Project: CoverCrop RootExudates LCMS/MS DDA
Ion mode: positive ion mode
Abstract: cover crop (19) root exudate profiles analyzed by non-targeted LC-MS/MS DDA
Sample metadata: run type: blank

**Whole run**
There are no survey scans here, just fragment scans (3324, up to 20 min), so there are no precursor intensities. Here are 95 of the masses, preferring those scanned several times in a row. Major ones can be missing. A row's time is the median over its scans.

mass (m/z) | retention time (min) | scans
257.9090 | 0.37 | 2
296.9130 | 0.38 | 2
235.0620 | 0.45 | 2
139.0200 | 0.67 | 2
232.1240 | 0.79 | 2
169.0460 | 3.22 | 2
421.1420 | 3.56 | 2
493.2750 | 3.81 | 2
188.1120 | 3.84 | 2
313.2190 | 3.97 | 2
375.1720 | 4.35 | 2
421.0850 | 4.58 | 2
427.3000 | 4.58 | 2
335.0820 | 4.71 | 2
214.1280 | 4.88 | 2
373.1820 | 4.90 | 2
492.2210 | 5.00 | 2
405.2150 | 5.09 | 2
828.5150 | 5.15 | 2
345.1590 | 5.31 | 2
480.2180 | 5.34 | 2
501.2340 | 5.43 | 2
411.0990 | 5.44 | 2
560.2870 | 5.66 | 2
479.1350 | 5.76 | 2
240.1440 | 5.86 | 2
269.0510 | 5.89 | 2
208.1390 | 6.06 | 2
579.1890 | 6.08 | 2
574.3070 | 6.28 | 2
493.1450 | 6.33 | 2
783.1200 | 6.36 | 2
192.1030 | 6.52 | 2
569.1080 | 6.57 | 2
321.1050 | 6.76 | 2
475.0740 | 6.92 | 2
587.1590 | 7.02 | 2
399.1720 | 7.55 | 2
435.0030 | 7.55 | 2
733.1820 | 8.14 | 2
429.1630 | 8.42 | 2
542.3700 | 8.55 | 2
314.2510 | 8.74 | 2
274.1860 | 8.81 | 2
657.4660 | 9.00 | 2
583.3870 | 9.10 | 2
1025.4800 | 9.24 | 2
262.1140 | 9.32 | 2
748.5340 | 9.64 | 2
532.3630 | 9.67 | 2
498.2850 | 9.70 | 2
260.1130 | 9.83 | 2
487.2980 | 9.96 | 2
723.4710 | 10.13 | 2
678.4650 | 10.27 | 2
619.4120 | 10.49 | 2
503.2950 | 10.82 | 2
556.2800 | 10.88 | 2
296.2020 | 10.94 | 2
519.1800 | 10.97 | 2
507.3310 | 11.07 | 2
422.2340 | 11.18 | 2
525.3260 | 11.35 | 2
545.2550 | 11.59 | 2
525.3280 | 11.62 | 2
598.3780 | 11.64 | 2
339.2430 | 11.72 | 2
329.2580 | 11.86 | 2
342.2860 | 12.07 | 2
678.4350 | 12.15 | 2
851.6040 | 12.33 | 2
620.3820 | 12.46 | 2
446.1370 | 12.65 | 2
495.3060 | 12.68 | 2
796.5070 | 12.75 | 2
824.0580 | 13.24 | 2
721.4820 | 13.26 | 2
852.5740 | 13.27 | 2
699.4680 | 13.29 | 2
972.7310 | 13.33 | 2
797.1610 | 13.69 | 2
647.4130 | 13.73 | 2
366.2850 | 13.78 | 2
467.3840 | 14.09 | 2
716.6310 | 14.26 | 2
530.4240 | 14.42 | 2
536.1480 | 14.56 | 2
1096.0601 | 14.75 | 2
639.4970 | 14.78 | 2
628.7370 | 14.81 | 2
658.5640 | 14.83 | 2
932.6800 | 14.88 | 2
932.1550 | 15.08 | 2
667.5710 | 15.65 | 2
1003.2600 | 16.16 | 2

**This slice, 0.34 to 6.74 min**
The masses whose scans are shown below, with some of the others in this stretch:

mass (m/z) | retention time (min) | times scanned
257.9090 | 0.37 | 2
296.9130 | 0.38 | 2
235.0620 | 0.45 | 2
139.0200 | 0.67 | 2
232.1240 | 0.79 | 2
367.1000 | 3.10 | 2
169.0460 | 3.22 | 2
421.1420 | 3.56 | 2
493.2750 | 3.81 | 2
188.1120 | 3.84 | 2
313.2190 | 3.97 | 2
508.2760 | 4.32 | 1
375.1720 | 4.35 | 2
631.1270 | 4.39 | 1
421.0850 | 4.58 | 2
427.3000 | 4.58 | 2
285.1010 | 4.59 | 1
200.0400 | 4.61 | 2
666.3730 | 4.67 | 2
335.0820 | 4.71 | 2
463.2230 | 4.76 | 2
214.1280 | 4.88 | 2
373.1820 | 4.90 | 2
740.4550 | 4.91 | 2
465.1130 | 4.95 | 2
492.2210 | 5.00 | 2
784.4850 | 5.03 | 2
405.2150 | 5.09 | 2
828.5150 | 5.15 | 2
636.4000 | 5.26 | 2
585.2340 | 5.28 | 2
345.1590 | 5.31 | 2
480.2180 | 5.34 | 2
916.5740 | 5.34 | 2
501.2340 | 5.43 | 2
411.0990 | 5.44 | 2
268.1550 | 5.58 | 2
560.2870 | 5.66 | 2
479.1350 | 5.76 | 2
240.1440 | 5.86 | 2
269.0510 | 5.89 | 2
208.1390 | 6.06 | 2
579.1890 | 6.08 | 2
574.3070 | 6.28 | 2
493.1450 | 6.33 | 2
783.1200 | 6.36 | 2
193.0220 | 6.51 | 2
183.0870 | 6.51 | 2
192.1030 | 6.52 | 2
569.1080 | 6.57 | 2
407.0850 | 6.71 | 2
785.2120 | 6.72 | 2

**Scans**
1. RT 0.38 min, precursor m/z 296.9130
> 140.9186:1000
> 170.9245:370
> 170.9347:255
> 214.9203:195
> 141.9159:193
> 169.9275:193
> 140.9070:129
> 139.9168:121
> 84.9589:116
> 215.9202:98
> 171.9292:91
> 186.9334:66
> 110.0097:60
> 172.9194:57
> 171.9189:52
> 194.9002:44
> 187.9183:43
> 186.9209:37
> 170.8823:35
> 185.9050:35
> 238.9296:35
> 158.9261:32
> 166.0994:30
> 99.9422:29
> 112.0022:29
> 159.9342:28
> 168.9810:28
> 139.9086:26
Likely inorganic or metal-containing ion. Estimated probability 0.80.

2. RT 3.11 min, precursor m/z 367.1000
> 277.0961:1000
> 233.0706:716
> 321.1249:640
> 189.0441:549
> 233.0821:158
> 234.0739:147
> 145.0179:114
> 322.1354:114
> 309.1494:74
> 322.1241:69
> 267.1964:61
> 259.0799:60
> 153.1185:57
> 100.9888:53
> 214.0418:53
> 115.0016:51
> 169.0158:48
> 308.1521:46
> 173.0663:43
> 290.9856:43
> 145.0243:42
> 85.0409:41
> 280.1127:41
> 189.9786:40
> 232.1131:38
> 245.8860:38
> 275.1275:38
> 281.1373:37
Likely iron adduct ion: FeC12H27N2O5S+. Estimated probability 0.52.

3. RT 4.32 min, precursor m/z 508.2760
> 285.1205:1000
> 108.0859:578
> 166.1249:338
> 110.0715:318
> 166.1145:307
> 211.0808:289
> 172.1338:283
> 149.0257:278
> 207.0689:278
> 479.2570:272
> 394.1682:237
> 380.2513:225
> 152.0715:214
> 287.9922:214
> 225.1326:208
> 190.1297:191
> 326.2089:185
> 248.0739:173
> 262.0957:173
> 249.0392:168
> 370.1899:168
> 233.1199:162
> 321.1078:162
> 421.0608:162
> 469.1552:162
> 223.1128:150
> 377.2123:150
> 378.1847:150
Tentative composition C24H38N5O7+. This spectrum alone may not be enough to confirm it. Estimated probability 0.54.
Assigned peaks:
  110.0715 C5H8N3+
  152.0715 C8H10NO2+
  172.1338 C9H18NO2+
  190.1297 C6H16N5O2+
  223.1128 C16H15O+
  285.1205 C11H17N4O5+
  321.1078 C15H17N2O6+
  378.1847 C22H24N3O3+
  394.1682 C17H24N5O6+

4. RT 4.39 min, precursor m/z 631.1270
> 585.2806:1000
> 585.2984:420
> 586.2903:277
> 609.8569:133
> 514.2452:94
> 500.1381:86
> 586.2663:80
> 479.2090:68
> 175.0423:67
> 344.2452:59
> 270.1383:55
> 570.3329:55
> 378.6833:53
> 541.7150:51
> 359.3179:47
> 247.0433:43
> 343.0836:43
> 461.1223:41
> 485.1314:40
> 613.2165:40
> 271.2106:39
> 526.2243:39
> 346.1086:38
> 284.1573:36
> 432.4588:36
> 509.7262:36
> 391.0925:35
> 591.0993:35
Tentative composition C27H28NaO16+.

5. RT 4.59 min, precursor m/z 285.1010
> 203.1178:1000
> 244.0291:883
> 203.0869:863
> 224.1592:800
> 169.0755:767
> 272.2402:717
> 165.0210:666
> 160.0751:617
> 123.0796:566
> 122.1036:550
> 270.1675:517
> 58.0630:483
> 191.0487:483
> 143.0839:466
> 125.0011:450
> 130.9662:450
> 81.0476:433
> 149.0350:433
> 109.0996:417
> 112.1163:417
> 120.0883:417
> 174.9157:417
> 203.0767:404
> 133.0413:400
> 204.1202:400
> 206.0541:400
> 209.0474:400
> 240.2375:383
Tentatively Psilocybine, CN(C)CCc1c[nH]c2cccc(OP(=O)(O)O)c12 (C12H17N2O4P, [M+H]+).

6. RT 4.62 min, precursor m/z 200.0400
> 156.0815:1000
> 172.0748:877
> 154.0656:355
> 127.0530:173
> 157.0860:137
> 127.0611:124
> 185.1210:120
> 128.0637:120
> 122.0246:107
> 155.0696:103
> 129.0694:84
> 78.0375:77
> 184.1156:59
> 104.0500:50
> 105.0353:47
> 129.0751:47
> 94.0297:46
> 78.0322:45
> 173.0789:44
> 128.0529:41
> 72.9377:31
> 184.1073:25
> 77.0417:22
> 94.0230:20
Likely calcium adduct ion: CaC5H12N4S+. Estimated probability 0.50.

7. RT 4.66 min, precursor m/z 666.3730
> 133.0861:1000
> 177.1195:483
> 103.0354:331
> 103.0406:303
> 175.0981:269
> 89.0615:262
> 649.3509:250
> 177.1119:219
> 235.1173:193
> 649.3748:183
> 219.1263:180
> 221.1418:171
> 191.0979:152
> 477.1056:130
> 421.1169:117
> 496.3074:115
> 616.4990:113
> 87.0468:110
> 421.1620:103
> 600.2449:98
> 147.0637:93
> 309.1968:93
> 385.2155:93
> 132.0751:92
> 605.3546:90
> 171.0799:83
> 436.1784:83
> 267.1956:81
Tentative composition C31H56NO14+. This spectrum alone may not be enough to confirm it. Estimated probability 0.67.
Assigned peaks:
  133.0861 C6H13O3+
  147.0637 C6H11O4+
  171.0799 C12H11O+
  175.0981 C8H15O4+
  177.1119 C8H17O4+
  235.1173 C10H19O6+
  267.1956 C16H27O3+
  496.3074 C23H46NO10+
  605.3546 C30H53O12+

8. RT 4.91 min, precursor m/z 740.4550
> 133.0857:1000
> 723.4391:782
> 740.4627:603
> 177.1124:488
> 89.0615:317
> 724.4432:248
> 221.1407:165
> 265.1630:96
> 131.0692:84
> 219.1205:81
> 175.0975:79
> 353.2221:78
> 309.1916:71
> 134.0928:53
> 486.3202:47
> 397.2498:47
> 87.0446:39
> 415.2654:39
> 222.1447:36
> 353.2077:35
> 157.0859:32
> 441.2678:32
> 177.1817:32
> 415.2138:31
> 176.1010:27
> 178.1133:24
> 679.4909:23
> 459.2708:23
Tentatively HO-PEG16-OH, OCCOCCOCCOCCOCCOCCOCCOCCOCCOCCOCCOCCOCCOCCOCCOCCO (C32H66O17, [M+NH4]+). Estimated probability 0.67. Class: Organooxygen compounds.
Candidates for C32H66O17 [M+NH4]+, with the chance of each:
  HO-PEG16-OH, OCCOCCOCCOCCOCCOCCOCCOCCOCCOCCOCCOCCOCCOCCOCCOCCO (67%)
  something else (33%)
Assigned peaks:
  131.0692 C6H11O3+
  133.0857 C6H13O3+
  175.0975 C8H15O4+
  177.1124 C8H17O4+
  219.1205 C10H19O5+
  265.1630 C12H25O6+
  309.1916 C14H29O7+
  397.2498 C29H33O+
  723.4391 C32H67O17+
  740.4627 C32H70NO17+ precursor

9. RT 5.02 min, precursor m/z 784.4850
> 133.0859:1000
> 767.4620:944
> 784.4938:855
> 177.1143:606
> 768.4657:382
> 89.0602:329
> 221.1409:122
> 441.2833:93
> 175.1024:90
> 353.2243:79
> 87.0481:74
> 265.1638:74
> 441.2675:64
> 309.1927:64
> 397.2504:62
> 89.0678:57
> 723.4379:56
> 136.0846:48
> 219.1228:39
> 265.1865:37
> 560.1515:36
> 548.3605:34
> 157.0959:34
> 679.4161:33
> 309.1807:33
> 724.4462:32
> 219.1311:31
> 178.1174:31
Tentative composition C34H74NO18+. Estimated probability 0.80. Class: Organooxygen compounds.
Assigned peaks:
  89.0602 C4H9O2+
  133.0859 C6H13O3+
  265.1638 C12H25O6+
  309.1927 C14H29O7+
  353.2243 C27H29+
  397.2504 C29H33O+
  723.4379 C32H67O17+
  767.4620 C34H71O18+
  784.4938 C34H74NO18+ precursor

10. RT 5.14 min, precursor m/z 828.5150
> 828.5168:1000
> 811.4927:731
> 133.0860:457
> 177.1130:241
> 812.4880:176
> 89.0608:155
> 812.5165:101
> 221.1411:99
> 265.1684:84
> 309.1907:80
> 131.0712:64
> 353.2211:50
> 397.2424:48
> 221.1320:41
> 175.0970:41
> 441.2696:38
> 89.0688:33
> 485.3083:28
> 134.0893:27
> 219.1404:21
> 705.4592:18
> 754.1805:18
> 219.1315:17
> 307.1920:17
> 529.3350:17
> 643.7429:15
Tentative composition C36H78NO19+. Estimated probability 0.61.
Assigned peaks:
  89.0608 C4H9O2+
  131.0712 C6H11O3+
  133.0860 C6H13O3+
  175.0970 C8H15O4+
  177.1130 C8H17O4+
  221.1320 C17H17+
  309.1907 C14H29O7+
  397.2424 C18H37O9+
  441.2696 C20H41O10+
  811.4927 C36H75O19+
  812.4880 C35H74NO19+
  828.5168 C36H78NO19+ precursor

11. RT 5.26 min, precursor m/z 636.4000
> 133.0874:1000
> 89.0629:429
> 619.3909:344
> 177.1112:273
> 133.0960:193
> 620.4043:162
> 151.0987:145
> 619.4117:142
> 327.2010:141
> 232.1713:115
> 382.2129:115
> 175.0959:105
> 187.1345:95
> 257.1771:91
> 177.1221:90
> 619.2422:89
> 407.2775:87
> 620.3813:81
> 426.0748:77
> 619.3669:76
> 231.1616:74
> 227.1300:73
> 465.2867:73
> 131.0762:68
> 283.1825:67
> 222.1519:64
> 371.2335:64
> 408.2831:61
Tentative composition C31H58NO12+. This spectrum alone may not be enough to confirm it. Estimated probability 0.54.
Assigned peaks:
  133.0874 C6H13O3+
  175.0959 C8H15O4+
  177.1112 C8H17O4+
  187.1345 C10H19O3+
  232.1713 C15H22NO+
  327.2010 C14H31O8+
  619.3669 C31H55O12+

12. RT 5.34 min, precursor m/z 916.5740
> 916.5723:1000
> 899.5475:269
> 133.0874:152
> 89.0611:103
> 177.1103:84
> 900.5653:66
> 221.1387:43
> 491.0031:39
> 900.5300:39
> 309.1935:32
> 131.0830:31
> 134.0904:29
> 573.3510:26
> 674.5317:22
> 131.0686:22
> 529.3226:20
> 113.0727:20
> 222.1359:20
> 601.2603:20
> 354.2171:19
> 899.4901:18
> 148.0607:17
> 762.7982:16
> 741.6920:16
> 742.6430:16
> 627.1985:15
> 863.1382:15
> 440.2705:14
Likely formula C40H82O21 ([M+NH4]+, ion C40H86NO21+). Estimated probability 0.74.
Candidates for C40H82O21 [M+NH4]+, with the chance of each:
  OCCOCCOCCOCCOCCOCCOCCOCCOCCOCCOCCOCCOCCOCCOCCOCCOCCOCCOCCOCCO (38%)
  something else (62%)
Assigned peaks:
  89.0611 C4H9O2+
  133.0874 C6H13O3+
  221.1387 C10H21O5+
  601.2603 C21H45O19+
  899.5475 C40H83O21+
  900.5300 C39H82NO21+
  916.5723 C40H86NO21+ precursor

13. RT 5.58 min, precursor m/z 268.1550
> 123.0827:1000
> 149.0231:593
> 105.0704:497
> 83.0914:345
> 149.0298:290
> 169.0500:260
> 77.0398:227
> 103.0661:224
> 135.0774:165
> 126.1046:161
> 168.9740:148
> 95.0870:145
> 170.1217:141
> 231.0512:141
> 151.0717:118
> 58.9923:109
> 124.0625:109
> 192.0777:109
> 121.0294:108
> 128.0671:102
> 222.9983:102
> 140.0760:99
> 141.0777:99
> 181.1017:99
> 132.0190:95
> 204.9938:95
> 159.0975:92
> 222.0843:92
Tentative composition C14H22NO4+. Much of the strong signal is not assigned to this ion.

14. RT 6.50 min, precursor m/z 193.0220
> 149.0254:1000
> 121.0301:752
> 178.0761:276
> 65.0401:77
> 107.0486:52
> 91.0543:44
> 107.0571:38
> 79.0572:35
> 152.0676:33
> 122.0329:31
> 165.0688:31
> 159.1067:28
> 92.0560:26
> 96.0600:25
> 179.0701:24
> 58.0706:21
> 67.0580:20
Likely calcium adduct ion: CaC5H13O3S+. Estimated probability 0.51.

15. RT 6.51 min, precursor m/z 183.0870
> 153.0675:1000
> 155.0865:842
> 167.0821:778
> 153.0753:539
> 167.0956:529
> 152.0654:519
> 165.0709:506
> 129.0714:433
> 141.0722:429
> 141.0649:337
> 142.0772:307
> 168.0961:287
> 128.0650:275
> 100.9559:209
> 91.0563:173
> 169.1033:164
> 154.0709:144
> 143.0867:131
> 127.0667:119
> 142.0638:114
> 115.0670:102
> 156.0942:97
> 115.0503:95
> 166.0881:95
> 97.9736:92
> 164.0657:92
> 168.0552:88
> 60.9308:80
Tentative composition C6H15O6+. Much of the strong signal is not assigned to this ion.

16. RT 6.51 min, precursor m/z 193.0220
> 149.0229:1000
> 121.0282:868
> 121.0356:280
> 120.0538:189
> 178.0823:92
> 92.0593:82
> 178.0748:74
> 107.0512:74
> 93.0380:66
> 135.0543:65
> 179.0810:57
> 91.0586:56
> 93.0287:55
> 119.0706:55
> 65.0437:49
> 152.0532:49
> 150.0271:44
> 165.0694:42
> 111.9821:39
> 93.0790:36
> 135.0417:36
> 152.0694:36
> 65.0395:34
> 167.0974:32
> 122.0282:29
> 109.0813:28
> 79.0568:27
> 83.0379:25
Likely calcium adduct ion: CaC5H13O3S+. Estimated probability 0.51.

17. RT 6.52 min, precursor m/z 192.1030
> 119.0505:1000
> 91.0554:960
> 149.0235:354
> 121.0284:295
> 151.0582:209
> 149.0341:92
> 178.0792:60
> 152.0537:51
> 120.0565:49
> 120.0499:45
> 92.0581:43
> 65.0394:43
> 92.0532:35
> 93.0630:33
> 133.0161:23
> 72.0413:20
Tentative composition C11H14NO2+. Estimated probability 0.69.
Assigned peaks:
  65.0394 C5H5+
  91.0554 C7H7+
  119.0505 C8H7O+
  121.0284 C7H5O2+

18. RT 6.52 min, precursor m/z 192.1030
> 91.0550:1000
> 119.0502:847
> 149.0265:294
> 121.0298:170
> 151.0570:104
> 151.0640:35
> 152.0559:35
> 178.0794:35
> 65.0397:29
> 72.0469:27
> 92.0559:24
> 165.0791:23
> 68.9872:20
Tentative composition C11H14NO2+. Estimated probability 0.69.
Assigned peaks:
  91.0550 C7H7+
  119.0502 C8H7O+
  121.0298 C7H5O2+

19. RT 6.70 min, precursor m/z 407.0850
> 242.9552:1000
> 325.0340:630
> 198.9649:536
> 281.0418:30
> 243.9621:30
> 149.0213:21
Likely inorganic or metal-containing ion. Estimated probability 0.80.

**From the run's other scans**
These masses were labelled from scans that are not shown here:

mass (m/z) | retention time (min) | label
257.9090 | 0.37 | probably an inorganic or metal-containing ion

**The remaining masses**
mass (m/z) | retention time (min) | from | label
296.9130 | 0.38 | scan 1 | probably an inorganic or metal-containing ion
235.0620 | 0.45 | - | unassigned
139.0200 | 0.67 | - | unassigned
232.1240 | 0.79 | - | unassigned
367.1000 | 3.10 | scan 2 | probably an iron adduct ion
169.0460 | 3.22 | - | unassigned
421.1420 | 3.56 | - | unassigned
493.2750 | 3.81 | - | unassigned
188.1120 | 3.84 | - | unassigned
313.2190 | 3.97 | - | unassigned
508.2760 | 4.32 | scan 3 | tentatively C24H38N5O7+
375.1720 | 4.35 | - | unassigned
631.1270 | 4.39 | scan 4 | tentatively C27H28NaO16+
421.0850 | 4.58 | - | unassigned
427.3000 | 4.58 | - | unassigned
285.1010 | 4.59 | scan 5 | tentatively Psilocybine, C12H17N2O4P [M+H]+
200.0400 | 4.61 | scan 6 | probably a calcium adduct ion
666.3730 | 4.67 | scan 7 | tentatively C31H56NO14+
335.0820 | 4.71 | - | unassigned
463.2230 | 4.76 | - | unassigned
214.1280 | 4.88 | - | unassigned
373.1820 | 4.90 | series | probably a PEG-type polymer or detergent, in a series 44.026 Da apart in neutral mass
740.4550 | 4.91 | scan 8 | tentatively HO-PEG16-OH, C32H66O17 [M+NH4]+, usually a lab contaminant
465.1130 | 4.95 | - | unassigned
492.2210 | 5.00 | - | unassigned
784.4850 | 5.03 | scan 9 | tentatively C34H74NO18+, in a PEG-type series, so probably a contaminant
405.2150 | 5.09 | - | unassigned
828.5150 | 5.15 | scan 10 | tentatively C36H78NO19+, in a PEG-type series, so probably a contaminant
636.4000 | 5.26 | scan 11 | tentatively C31H58NO12+
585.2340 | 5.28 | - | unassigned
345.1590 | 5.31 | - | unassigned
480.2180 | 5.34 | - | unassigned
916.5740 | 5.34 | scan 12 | probably C40H82O21 [M+NH4]+
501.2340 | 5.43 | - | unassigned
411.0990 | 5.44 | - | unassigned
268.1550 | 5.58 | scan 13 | tentatively C14H22NO4+ (the spectrum may be mixed)
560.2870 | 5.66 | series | probably a PEG-type polymer or detergent, in a series 44.026 Da apart in neutral mass
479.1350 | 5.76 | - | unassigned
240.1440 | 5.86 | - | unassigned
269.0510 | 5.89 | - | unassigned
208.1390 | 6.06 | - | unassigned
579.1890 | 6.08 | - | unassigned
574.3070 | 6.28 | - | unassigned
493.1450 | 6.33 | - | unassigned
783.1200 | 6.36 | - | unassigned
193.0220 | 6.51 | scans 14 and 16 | probably a calcium adduct ion
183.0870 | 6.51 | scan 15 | tentatively C6H15O6+ (the spectrum may be mixed)
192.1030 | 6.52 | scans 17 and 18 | tentatively C11H14NO2+
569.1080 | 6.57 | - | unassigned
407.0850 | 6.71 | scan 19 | probably an inorganic or metal-containing ion
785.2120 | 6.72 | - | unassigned